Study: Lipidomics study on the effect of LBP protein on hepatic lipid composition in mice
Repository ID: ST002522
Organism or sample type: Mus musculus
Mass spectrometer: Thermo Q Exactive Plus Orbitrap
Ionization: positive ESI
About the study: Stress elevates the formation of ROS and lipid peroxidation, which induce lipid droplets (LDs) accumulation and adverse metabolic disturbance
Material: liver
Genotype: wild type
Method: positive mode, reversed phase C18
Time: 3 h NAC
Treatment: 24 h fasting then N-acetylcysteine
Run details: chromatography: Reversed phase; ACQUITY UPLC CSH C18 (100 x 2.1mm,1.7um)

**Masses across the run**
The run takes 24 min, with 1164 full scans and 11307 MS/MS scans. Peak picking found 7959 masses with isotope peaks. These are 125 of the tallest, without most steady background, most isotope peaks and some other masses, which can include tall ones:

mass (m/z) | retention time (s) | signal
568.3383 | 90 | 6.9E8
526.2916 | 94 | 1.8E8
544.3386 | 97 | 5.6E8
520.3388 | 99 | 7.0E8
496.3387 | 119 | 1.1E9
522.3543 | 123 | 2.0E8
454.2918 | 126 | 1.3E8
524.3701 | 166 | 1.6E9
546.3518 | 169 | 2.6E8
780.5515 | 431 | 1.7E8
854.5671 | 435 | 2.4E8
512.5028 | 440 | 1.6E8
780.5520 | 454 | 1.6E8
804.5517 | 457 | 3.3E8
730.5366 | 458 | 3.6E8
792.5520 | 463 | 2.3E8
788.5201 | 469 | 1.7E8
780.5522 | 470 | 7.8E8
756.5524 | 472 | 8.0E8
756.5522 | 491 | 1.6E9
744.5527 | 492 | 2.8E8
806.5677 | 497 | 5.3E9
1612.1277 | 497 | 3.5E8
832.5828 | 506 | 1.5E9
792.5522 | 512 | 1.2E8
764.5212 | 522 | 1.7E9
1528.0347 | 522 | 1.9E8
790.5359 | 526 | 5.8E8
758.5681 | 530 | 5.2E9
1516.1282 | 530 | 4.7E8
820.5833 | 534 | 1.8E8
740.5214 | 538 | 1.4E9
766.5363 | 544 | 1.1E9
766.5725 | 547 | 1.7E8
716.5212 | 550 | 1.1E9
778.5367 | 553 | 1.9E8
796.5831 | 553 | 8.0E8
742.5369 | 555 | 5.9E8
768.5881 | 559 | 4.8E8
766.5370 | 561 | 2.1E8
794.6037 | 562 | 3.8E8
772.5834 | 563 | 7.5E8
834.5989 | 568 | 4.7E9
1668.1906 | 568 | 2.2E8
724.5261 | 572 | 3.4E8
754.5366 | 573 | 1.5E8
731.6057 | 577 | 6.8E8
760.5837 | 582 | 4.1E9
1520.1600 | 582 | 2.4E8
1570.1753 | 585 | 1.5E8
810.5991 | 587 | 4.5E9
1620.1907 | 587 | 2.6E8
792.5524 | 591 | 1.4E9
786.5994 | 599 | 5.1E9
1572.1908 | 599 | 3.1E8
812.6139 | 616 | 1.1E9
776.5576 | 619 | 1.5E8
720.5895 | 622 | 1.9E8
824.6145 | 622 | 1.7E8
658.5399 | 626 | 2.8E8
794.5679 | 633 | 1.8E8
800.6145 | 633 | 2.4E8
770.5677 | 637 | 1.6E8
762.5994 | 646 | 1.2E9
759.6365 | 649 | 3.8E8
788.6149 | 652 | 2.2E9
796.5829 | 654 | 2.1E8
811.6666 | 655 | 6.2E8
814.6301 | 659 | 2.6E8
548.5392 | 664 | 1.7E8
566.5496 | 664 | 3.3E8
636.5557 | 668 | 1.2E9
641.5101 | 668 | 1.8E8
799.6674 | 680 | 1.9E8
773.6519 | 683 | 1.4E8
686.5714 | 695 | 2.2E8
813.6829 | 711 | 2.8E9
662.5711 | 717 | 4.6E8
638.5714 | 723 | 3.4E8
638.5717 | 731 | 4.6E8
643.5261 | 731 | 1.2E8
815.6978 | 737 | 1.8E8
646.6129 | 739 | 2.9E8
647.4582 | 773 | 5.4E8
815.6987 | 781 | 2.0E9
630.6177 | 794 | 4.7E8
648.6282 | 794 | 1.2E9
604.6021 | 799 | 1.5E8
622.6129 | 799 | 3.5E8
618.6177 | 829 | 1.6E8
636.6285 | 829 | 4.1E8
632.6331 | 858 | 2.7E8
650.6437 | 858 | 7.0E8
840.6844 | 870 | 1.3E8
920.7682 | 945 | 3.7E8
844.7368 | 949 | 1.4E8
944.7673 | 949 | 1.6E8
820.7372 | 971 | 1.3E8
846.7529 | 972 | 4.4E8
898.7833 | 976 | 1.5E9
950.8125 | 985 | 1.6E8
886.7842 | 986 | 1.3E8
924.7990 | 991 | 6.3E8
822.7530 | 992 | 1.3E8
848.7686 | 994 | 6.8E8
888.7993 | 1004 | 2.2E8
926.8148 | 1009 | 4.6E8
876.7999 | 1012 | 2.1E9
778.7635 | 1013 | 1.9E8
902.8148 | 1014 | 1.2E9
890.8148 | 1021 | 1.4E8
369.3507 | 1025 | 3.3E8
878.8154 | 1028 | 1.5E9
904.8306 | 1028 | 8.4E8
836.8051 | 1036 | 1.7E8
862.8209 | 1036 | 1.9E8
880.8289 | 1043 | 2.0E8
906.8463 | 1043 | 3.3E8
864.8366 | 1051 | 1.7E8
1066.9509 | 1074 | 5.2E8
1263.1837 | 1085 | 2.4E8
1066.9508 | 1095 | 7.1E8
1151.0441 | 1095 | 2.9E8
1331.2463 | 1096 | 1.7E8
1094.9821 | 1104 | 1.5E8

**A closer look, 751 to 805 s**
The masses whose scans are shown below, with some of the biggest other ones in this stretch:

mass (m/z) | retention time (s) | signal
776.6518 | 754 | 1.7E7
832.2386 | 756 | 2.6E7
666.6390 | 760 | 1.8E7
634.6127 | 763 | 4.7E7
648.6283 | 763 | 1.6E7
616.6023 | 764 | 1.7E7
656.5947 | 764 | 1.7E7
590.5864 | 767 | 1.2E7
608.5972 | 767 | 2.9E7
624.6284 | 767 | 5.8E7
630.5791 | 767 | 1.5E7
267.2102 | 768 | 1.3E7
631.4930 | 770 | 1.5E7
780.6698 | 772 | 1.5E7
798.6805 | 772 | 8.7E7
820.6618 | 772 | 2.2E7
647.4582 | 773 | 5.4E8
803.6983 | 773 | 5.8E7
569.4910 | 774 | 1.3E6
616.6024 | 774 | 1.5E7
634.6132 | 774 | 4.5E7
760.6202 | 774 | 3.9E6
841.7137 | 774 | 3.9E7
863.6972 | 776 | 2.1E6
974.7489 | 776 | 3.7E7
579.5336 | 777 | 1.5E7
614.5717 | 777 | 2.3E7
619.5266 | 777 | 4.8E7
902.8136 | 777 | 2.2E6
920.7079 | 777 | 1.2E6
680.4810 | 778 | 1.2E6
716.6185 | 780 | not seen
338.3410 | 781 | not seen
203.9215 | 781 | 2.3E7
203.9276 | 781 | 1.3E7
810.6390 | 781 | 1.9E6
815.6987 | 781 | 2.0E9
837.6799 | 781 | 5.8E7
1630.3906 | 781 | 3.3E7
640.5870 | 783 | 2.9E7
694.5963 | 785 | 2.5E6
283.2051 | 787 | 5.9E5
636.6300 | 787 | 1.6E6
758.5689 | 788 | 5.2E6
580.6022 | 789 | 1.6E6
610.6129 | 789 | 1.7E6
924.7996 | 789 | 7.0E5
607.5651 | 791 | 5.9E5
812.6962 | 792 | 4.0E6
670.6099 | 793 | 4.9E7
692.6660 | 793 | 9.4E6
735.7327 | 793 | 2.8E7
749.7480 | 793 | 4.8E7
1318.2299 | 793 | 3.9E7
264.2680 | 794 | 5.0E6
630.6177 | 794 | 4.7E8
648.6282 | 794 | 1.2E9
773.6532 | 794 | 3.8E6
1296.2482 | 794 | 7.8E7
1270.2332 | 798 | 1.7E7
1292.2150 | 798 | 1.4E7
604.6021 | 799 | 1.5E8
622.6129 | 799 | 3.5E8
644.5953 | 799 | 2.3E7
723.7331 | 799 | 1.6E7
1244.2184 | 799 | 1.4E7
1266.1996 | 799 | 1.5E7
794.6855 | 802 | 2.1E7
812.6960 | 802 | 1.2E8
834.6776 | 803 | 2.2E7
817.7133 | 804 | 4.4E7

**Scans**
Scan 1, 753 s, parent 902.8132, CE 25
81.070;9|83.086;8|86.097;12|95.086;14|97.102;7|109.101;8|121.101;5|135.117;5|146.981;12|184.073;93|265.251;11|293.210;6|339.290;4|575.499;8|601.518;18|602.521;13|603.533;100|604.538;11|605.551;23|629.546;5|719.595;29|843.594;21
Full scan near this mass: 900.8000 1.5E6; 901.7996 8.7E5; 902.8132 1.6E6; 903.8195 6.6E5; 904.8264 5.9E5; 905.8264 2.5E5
The ion is best explained as C57H108NO6+.
Assigned peaks: 605.551: C39H73O4+; 601.518: C39H69O4+; 135.117: C10H15+; 121.101: C9H13+; 109.101: C8H13+; 97.102: C7H13+; 95.086: C7H11+; 86.097: C5H12N+; 83.086: C6H11+; 81.070: C6H9+

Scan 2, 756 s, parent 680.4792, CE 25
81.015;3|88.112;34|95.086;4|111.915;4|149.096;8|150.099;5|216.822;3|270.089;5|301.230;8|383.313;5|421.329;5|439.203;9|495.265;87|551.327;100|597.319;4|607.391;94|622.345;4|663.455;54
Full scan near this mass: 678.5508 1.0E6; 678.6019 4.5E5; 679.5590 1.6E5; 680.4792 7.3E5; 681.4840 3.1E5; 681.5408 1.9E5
Composition C42H67NO4P+; not identified further. Likely class: Organic phosphoric acids and derivatives.
Assigned peaks: 663.455: C42H64O4P+; 607.391: C38H56O4P+; 551.327: C34H48O4P+; 495.265: C30H40O4P+; 439.203: C26H32O4P+; 270.089: C12H17NO4P+; 149.096: C10H13O+; 95.086: C7H11+

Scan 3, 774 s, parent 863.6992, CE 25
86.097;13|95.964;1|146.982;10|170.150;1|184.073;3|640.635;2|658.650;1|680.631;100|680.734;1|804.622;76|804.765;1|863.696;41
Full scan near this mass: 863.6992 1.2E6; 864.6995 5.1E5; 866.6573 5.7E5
Likely formula C49H97N2O6P ([M+Na]+, ion C49H97N2NaO6P+).
Assigned peaks: 863.696: C49H97N2NaO6P+ precursor; 804.622: C46H88NNaO6P+; 680.631: C44H83NNaO2+; 146.982: C2H5NaO4P+; 86.097: C5H12N+

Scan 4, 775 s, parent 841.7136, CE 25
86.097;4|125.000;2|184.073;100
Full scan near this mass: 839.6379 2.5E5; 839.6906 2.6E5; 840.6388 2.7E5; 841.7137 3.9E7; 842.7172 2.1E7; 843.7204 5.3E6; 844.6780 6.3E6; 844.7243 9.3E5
Elutes with scan 3, and together they fit one molecule, C49H97N2O6P, as [M+Na]+ there and [M+H]+ here. [M+H]+ of SM 44:2;O2, C49H97N2O6P.
Assigned peaks: 184.073: C5H15NO4P+; 86.097: C5H12N+

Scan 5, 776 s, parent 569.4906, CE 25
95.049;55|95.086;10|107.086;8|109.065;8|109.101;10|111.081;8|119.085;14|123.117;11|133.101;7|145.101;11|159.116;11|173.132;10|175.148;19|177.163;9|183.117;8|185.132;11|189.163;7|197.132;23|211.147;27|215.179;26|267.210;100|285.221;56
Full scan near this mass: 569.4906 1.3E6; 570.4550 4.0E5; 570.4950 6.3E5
Tentative composition C38H65O3+.
Assigned peaks: 285.221: C20H29O+; 215.179: C16H23+; 197.132: C15H17+; 189.163: C14H21+; 183.117: C14H15+; 177.163: C13H21+; 175.148: C13H19+; 173.132: C13H17+; 145.101: C11H13+; 133.101: C10H13+; 123.117: C9H15+; 119.085: C9H11+; 111.081: C7H11O+; 109.101: C8H13+; 109.065: C7H9O+; 107.086: C8H11+; 95.086: C7H11+; 95.049: C6H7O+

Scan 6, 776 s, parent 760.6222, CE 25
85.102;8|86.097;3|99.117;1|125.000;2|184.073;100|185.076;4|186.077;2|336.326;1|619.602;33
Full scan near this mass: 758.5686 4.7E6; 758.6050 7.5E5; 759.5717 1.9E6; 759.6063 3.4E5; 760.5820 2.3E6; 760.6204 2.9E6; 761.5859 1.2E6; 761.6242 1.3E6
Composition C43H87NO7P+; not identified further. Likely class: Glycerophospholipids.
Assigned peaks: 619.602: C41H79O3+; 184.073: C5H15NO4P+; 85.102: C6H13+

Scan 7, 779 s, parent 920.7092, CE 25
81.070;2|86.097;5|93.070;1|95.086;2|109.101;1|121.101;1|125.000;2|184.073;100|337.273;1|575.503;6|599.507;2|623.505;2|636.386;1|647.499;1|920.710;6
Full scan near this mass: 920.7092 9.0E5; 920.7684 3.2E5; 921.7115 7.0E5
Level 3: PC 46:5 | C54H98NO8P | [M+H]+. Sum composition; the individual chains are not resolved.
Assigned peaks: 920.710: C54H99NO8P+ precursor; 575.503: C37H67O4+; 184.073: C5H15NO4P+; 86.097: C5H12N+

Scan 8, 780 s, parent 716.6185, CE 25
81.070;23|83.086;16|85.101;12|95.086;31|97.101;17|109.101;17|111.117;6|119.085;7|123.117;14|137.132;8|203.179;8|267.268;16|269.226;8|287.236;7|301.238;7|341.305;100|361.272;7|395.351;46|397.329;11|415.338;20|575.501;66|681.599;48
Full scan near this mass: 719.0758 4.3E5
Likely formula C45H78O5 ([M+NH4]+, ion C45H82NO5+). Likely class: Glycerolipids.
Assigned peaks: 395.351: C25H47O3+; 341.305: C21H41O3+; 301.238: C17H33O4+; 287.236: C20H31O+; 269.226: C20H29+; 267.268: C18H35O+; 137.132: C10H17+; 123.117: C9H15+; 119.085: C9H11+; 111.117: C8H15+; 109.101: C8H13+; 97.101: C7H13+; 95.086: C7H11+; 85.101: C6H13+; 83.086: C6H11+; 81.070: C6H9+

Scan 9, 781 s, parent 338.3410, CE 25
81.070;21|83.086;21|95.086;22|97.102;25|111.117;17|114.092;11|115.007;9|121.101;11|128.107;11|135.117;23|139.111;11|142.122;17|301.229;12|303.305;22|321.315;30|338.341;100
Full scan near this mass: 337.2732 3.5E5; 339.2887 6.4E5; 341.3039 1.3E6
Likely the lipid FA 22:1 amide (C22H43NO, [M+H]+).
Assigned peaks: 338.341: C22H44NO+ precursor; 321.315: C22H41O+; 303.305: C22H39+; 139.111: C9H15O+; 135.117: C10H15+; 128.107: C7H14NO+; 121.101: C9H13+; 114.092: C6H12NO+; 111.117: C8H15+; 97.102: C7H13+; 95.086: C7H11+; 83.086: C6H11+; 81.070: C6H9+

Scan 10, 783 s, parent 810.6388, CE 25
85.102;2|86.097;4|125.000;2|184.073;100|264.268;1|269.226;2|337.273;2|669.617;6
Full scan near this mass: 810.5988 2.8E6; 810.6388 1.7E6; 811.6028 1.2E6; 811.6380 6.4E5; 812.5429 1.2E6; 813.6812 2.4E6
Composition C47H89NO7P+; not identified further. Likely class: Glycerophospholipids.
Assigned peaks: 669.617: C45H81O3+; 184.073: C5H15NO4P+; 86.097: C5H12N+

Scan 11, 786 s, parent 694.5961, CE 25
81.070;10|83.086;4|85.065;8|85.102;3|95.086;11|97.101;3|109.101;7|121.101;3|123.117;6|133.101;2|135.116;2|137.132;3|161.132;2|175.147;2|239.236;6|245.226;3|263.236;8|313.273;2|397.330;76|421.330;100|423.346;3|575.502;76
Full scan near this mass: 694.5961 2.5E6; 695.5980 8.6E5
Likely formula C42H76O6 ([M+NH4]+, ion C42H80NO6+). Likely class: Glycerolipids.
Assigned peaks: 575.502: C37H67O4+; 421.330: C26H45O4+; 397.330: C24H45O4+; 263.236: C18H31O+; 239.236: C16H31O+; 123.117: C9H15+; 109.101: C8H13+; 95.086: C7H11+; 85.065: C5H9O+; 83.086: C6H11+; 81.070: C6H9+

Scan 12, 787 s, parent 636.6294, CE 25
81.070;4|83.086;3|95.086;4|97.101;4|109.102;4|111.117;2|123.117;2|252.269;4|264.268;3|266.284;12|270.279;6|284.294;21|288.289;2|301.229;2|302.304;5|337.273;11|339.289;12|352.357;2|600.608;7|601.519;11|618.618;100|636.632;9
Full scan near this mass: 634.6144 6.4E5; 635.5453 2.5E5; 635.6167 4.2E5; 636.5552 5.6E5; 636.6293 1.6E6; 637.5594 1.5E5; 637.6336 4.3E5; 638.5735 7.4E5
Tentatively the lipid Cer 41:1;O2 (C41H81NO3, [M+H]+).
Assigned peaks: 636.632: C41H82NO3+ precursor; 618.618: C41H80NO2+; 600.608: C41H78NO+; 339.289: C21H39O3+; 337.273: C21H37O3+; 284.294: C18H38NO+; 270.279: C17H36NO+; 266.284: C18H36N+; 81.070: C6H9+

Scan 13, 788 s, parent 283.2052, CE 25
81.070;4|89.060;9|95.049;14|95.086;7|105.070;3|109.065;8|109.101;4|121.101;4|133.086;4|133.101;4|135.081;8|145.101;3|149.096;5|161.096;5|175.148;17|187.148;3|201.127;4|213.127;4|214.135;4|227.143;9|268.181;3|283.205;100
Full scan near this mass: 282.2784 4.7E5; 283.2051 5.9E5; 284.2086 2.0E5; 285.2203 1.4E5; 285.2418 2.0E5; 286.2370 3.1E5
Tentative composition C20H27O+.
Assigned peaks: 283.205: C20H27O+ precursor; 268.181: C19H24O+•; 227.143: C16H19O+; 201.127: C14H17O+; 187.148: C14H19+; 175.148: C13H19+; 161.096: C11H13O+; 149.096: C10H13O+; 145.101: C11H13+; 135.081: C9H11O+; 133.101: C10H13+; 121.101: C9H13+; 109.101: C8H13+; 109.065: C7H9O+; 105.070: C8H9+; 95.086: C7H11+; 95.049: C6H7O+; 81.070: C6H9+
Chance of each structure for C20H26O [M+H]+: 3,4-didehydroretinal, CC(C=CC=C(C)C=CC1=C(C)C=CCC1(C)C)=CC=O: 13%; C=C1CC2C3CC=C4C=C(C)CCC4C3CCC2(C)C1=O: 5%; other: 82%

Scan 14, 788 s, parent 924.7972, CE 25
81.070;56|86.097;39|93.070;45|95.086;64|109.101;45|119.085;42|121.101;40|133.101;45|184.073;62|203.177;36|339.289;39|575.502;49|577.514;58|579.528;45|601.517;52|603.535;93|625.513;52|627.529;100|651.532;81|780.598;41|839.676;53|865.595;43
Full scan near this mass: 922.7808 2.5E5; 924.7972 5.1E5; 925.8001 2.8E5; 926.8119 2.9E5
Small ions: 133.101 C10H13+, 121.101 C9H13+, 119.085 C9H11+, 109.101 C8H13+, 95.086 C7H11+, 93.070 C7H9+, 86.097 C5H12N+, 81.070 C6H9+. No formula scored well. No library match.

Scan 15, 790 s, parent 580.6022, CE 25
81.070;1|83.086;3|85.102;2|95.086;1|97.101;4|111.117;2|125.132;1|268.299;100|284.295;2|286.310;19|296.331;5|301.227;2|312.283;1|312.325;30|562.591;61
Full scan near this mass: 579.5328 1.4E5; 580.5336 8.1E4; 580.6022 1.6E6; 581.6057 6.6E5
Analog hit: Cer 38:0;O2 | [M+H]+ | delta -15.9949 | -O. So [M+H]+ of C38H77NO2. Probably one oxygen fewer (a deoxy form); the site is not known. Treat the relationship as a lead only.
Assigned peaks: 562.591: C38H76NO+; 312.325: C20H42NO+; 296.331: C20H42N+; 286.310: C18H40NO+; 284.295: C18H38NO+; 268.299: C18H38N+; 111.117: C8H15+; 97.101: C7H13+; 95.086: C7H11+

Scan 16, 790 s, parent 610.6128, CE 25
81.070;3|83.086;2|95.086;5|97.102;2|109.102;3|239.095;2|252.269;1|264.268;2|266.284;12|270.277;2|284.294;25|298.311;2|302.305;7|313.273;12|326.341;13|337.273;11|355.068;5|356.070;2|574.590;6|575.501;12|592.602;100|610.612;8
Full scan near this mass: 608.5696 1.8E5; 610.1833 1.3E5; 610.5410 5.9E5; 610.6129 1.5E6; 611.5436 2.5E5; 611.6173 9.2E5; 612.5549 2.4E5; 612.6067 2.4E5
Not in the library, but it fragments like Cer 42:0;O2 offset by -42.0470 = -C3H6. That gives C39H79NO3 ([M+H]+). Most simply C3H6 fewer (shorter chain), position undetermined. The link is tentative.
Assigned peaks: 610.612: C39H80NO3+ precursor; 592.602: C39H78NO2+; 326.341: C21H44NO+; 302.305: C18H40NO2+; 298.311: C19H40NO+; 284.294: C18H38NO+; 266.284: C18H36N+; 264.268: C18H34N+; 252.269: C17H34N+; 109.102: C8H13+; 97.102: C7H13+; 95.086: C7H11+; 81.070: C6H9+

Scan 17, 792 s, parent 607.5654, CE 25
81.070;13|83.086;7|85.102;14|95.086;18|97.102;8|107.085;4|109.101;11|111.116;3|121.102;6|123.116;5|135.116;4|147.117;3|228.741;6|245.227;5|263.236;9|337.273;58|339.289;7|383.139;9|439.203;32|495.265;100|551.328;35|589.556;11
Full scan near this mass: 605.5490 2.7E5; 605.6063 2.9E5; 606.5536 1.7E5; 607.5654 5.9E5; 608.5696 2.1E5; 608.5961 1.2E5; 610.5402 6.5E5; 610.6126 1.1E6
Losses from the precursor: H2O to 589.556. Small ions: 121.102 C9H13+, 109.101 C8H13+, 97.102 C7H13+, 95.086 C7H11+, 85.102 C6H13+, 83.086 C6H11+, 81.070 C6H9+. No formula scored well. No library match.

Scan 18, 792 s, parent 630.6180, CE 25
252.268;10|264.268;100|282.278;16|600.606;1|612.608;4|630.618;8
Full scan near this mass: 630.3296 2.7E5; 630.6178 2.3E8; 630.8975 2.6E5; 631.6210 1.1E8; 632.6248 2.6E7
Composition C42H80NO2+; not identified further. Likely class: Sphingolipids.
Assigned peaks: 630.618: C42H80NO2+ precursor; 282.278: C18H36NO+; 264.268: C18H34N+; 252.268: C17H34N+

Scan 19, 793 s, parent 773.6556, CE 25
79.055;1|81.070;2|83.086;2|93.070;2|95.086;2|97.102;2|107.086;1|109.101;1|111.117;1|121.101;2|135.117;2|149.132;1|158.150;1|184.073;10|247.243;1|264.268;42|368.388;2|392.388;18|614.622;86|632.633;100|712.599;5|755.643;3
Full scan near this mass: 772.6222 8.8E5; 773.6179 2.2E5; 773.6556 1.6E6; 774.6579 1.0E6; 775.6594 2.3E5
Composition C44H90N2O6P+; not identified further. Likely class: Organic phosphoric acids and derivatives.
Assigned peaks: 712.599: C42H83NO5P+; 632.633: C42H82NO2+; 614.622: C42H80NO+; 392.388: C26H50NO+; 264.268: C18H34N+; 184.073: C5H15NO4P+

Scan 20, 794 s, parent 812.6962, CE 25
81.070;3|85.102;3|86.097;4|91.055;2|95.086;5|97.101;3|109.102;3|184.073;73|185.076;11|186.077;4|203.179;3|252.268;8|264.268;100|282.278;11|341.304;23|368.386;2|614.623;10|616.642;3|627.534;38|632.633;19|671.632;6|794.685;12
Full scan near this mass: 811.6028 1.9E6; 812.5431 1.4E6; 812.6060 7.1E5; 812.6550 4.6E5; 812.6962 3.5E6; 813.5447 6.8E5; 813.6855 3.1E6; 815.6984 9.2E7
HexCer 18:1;O2/24:0, C48H93NO8, [M+H]+; hexosylceramide by its class-specific fragments.
Assigned peaks: 794.685: C48H92NO7+; 671.632: C45H83O3+; 632.633: C42H82NO2+; 614.623: C42H80NO+; 341.304: C21H41O3+; 282.278: C18H36NO+; 264.268: C18H34N+; 252.268: C17H34N+; 95.086: C7H11+

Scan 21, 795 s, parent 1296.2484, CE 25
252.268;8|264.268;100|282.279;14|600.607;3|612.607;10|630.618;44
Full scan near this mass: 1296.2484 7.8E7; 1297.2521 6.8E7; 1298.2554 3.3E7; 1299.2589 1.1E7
Composition C84H163N2O6+; not identified further.
Assigned peaks: 282.279: C18H36NO+; 264.268: C18H34N+; 252.268: C17H34N+

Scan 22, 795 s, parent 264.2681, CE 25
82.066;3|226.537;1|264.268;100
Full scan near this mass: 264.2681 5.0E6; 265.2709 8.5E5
Appears at about the same time as scan 18, whose fragments include this mass, so it may be a piece formed before the scan. From this scan alone: Composition C18H34N+; not identified further. This scan alone may not settle the call.
Assigned peaks: 264.268: C18H34N+ precursor; 82.066: C5H8N+

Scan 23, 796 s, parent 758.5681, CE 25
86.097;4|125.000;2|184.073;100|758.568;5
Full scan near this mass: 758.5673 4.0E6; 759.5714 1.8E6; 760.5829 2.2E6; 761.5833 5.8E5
[M+H]+ of PC 34:2, C42H80NO8P.
Assigned peaks: 758.568: C42H81NO8P+ precursor; 184.073: C5H15NO4P+

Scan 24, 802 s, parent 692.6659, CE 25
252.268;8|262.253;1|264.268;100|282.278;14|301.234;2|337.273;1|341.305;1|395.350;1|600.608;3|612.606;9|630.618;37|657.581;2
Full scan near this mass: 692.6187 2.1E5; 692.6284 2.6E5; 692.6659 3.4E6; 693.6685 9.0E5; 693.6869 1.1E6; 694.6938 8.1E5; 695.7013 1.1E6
Tentative formulas, best first: C43H86N3O3+, score 0.27. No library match.

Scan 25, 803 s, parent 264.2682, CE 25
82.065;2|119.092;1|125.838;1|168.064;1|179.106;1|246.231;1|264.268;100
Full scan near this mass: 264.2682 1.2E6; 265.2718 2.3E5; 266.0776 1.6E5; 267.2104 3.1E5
Comes out with scan 18, which has this ion among its fragments, so it may be a piece broken off in the ion source. Going by this scan only: Tentative composition C18H34N+. May be an in-source fragment.

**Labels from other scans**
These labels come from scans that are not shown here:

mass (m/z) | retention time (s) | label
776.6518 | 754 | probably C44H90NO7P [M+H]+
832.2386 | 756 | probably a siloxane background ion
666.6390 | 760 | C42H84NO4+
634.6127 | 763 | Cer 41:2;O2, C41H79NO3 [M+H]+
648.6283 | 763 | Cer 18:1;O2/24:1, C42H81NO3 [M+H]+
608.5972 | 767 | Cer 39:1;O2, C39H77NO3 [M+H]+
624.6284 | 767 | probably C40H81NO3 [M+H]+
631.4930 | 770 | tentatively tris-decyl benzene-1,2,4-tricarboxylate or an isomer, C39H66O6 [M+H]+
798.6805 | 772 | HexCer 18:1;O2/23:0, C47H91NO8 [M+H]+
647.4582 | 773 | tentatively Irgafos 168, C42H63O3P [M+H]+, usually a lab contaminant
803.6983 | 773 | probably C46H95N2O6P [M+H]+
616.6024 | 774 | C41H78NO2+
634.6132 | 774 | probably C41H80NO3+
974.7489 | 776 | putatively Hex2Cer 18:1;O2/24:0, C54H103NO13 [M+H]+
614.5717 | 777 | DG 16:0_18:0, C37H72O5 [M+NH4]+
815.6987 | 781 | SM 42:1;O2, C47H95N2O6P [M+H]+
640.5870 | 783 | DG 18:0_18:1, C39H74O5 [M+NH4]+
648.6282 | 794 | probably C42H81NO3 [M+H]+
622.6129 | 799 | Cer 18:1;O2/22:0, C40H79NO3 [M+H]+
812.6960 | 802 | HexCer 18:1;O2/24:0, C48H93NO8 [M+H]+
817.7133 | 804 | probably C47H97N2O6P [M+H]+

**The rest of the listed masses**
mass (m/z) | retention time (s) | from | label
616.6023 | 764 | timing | probably [M+H-H2O]+ of the molecule that gives 634.6127 (Cer 41:2;O2)
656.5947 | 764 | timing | probably [M+Na]+ of the molecule that gives 634.6127 (Cer 41:2;O2)
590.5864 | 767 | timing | probably [M+H-H2O]+ of the molecule that gives 608.5972 (Cer 39:1;O2)
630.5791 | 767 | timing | probably [M+Na]+ of the molecule that gives 608.5972 (Cer 39:1;O2)
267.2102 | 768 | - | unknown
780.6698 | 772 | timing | probably [M+H-H2O]+ of the molecule that gives 798.6805 (HexCer 18:1;O2/23:0)
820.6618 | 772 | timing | probably [M+Na]+ of the molecule that gives 798.6805 (HexCer 18:1;O2/23:0)
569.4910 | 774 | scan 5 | tentatively C38H65O3+
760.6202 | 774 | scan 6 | C43H87NO7P+
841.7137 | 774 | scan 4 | SM 44:2;O2, C49H97N2O6P [M+H]+
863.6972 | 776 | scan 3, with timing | probably [M+Na]+ of the molecule that gives 841.7137 (SM 44:2;O2)
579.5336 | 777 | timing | probably [M+H-H2O]+ of the molecule that gives 614.5717 (DG 16:0_18:0)
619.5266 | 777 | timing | probably [M+Na]+ of the molecule that gives 614.5717 (DG 16:0_18:0)
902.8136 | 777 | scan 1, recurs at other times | C57H108NO6+ (perhaps background, or a peak's tail)
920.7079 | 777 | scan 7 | PC 46:5, C54H98NO8P [M+H]+
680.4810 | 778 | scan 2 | C42H67NO4P+
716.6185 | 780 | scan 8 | probably C45H78O5 [M+NH4]+ (not in the survey scan, so doubtful)
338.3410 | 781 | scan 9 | likely FA 22:1 amide, C22H43NO [M+H]+, usually a lab contaminant (not in the survey scan, so doubtful)
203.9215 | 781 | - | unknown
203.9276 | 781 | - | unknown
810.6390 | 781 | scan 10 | C47H89NO7P+
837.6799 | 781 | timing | probably [M+Na]+ of the molecule that gives 815.6987 (SM 42:1;O2)
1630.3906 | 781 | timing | probably [2M+H]+ of the molecule that gives 815.6987 (SM 42:1;O2)
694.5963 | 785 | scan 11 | probably C42H76O6 [M+NH4]+
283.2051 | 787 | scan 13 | tentatively C20H27O+
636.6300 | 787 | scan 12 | tentatively Cer 41:1;O2, C41H81NO3 [M+H]+
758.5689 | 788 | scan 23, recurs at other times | PC 34:2, C42H80NO8P [M+H]+ (perhaps background, or a peak's tail)
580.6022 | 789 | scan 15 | probably C38H77NO2 [M+H]+
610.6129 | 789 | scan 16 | probably C39H79NO3 [M+H]+
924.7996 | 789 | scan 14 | unknown
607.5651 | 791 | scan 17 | unknown
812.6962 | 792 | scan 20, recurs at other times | HexCer 18:1;O2/24:0, C48H93NO8 [M+H]+ (perhaps background, or a peak's tail)
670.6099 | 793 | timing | probably [M+Na]+ of the molecule that gives 648.6282 (C42H81NO3)
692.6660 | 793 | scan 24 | unknown
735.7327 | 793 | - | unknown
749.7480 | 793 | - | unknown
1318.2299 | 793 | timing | probably [2M+Na]+ of the molecule that gives 648.6282 (C42H81NO3)
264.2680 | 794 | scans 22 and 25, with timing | C18H34N+, probably an in-source fragment of the molecule that gives 773.6532 (C44H90N2O6P+)
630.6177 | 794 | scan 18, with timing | probably [M+H-H2O]+ of the molecule that gives 648.6282 (C42H81NO3)
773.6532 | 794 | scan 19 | C44H90N2O6P+
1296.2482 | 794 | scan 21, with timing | probably [2M+H]+ of the molecule that gives 648.6282 (C42H81NO3)
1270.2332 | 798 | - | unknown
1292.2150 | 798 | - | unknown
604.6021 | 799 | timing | probably [M+H-H2O]+ of the molecule that gives 622.6129 (Cer 18:1;O2/22:0)
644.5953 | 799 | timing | probably [M+Na]+ of the molecule that gives 622.6129 (Cer 18:1;O2/22:0)
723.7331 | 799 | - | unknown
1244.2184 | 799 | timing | probably [2M+H]+ of the molecule that gives 622.6129 (Cer 18:1;O2/22:0)
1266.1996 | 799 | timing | probably [2M+Na]+ of the molecule that gives 622.6129 (Cer 18:1;O2/22:0)
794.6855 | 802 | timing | probably [M+H-H2O]+ of the molecule that gives 812.6960 (HexCer 18:1;O2/24:0)
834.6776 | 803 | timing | probably [M+Na]+ of the molecule that gives 812.6960 (HexCer 18:1;O2/24:0)

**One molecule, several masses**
- At 763 s, 3 masses probably come from one molecule, Cer 41:2;O2 (C41H79NO3): 634.6127 [M+H]+, 656.5947 [M+Na]+ and 616.6023 [M+H-H2O]+.
- At 767 s, 3 masses probably come from one molecule, Cer 39:1;O2 (C39H77NO3): 608.5972 [M+H]+, 630.5791 [M+Na]+ and 590.5864 [M+H-H2O]+.
- At 772 s, 3 masses probably come from one molecule, HexCer 18:1;O2/23:0 (C47H91NO8): 798.6805 [M+H]+, 820.6618 [M+Na]+ and 780.6698 [M+H-H2O]+.
- At 774 s, 2 masses probably come from one molecule, SM 44:2;O2 (C49H97N2O6P): 841.7137 [M+H]+ and 863.6972 [M+Na]+.
- At 777 s, 3 masses probably come from one molecule, DG 16:0_18:0 (C37H72O5): 614.5717 [M+NH4]+, 619.5266 [M+Na]+ and 579.5336 [M+H-H2O]+.
- At 781 s, 3 masses probably come from one molecule, SM 42:1;O2 (C47H95N2O6P): 815.6987 [M+H]+, 837.6799 [M+Na]+ and 1630.3906 [2M+H]+.
- At 794 s, 5 masses probably come from one molecule, C42H81NO3: 648.6282 [M+H]+, 670.6099 [M+Na]+, 630.6177 [M+H-H2O]+, 1296.2482 [2M+H]+ and 1318.2299 [2M+Na]+.
- At 799 s, 5 masses probably come from one molecule, Cer 18:1;O2/22:0 (C40H79NO3): 622.6129 [M+H]+, 644.5953 [M+Na]+, 604.6021 [M+H-H2O]+, 1244.2184 [2M+H]+ and 1266.1996 [2M+Na]+.
- At 802 s, 3 masses probably come from one molecule, HexCer 18:1;O2/24:0 (C48H93NO8): 812.6960 [M+H]+, 834.6776 [M+Na]+ and 794.6855 [M+H-H2O]+.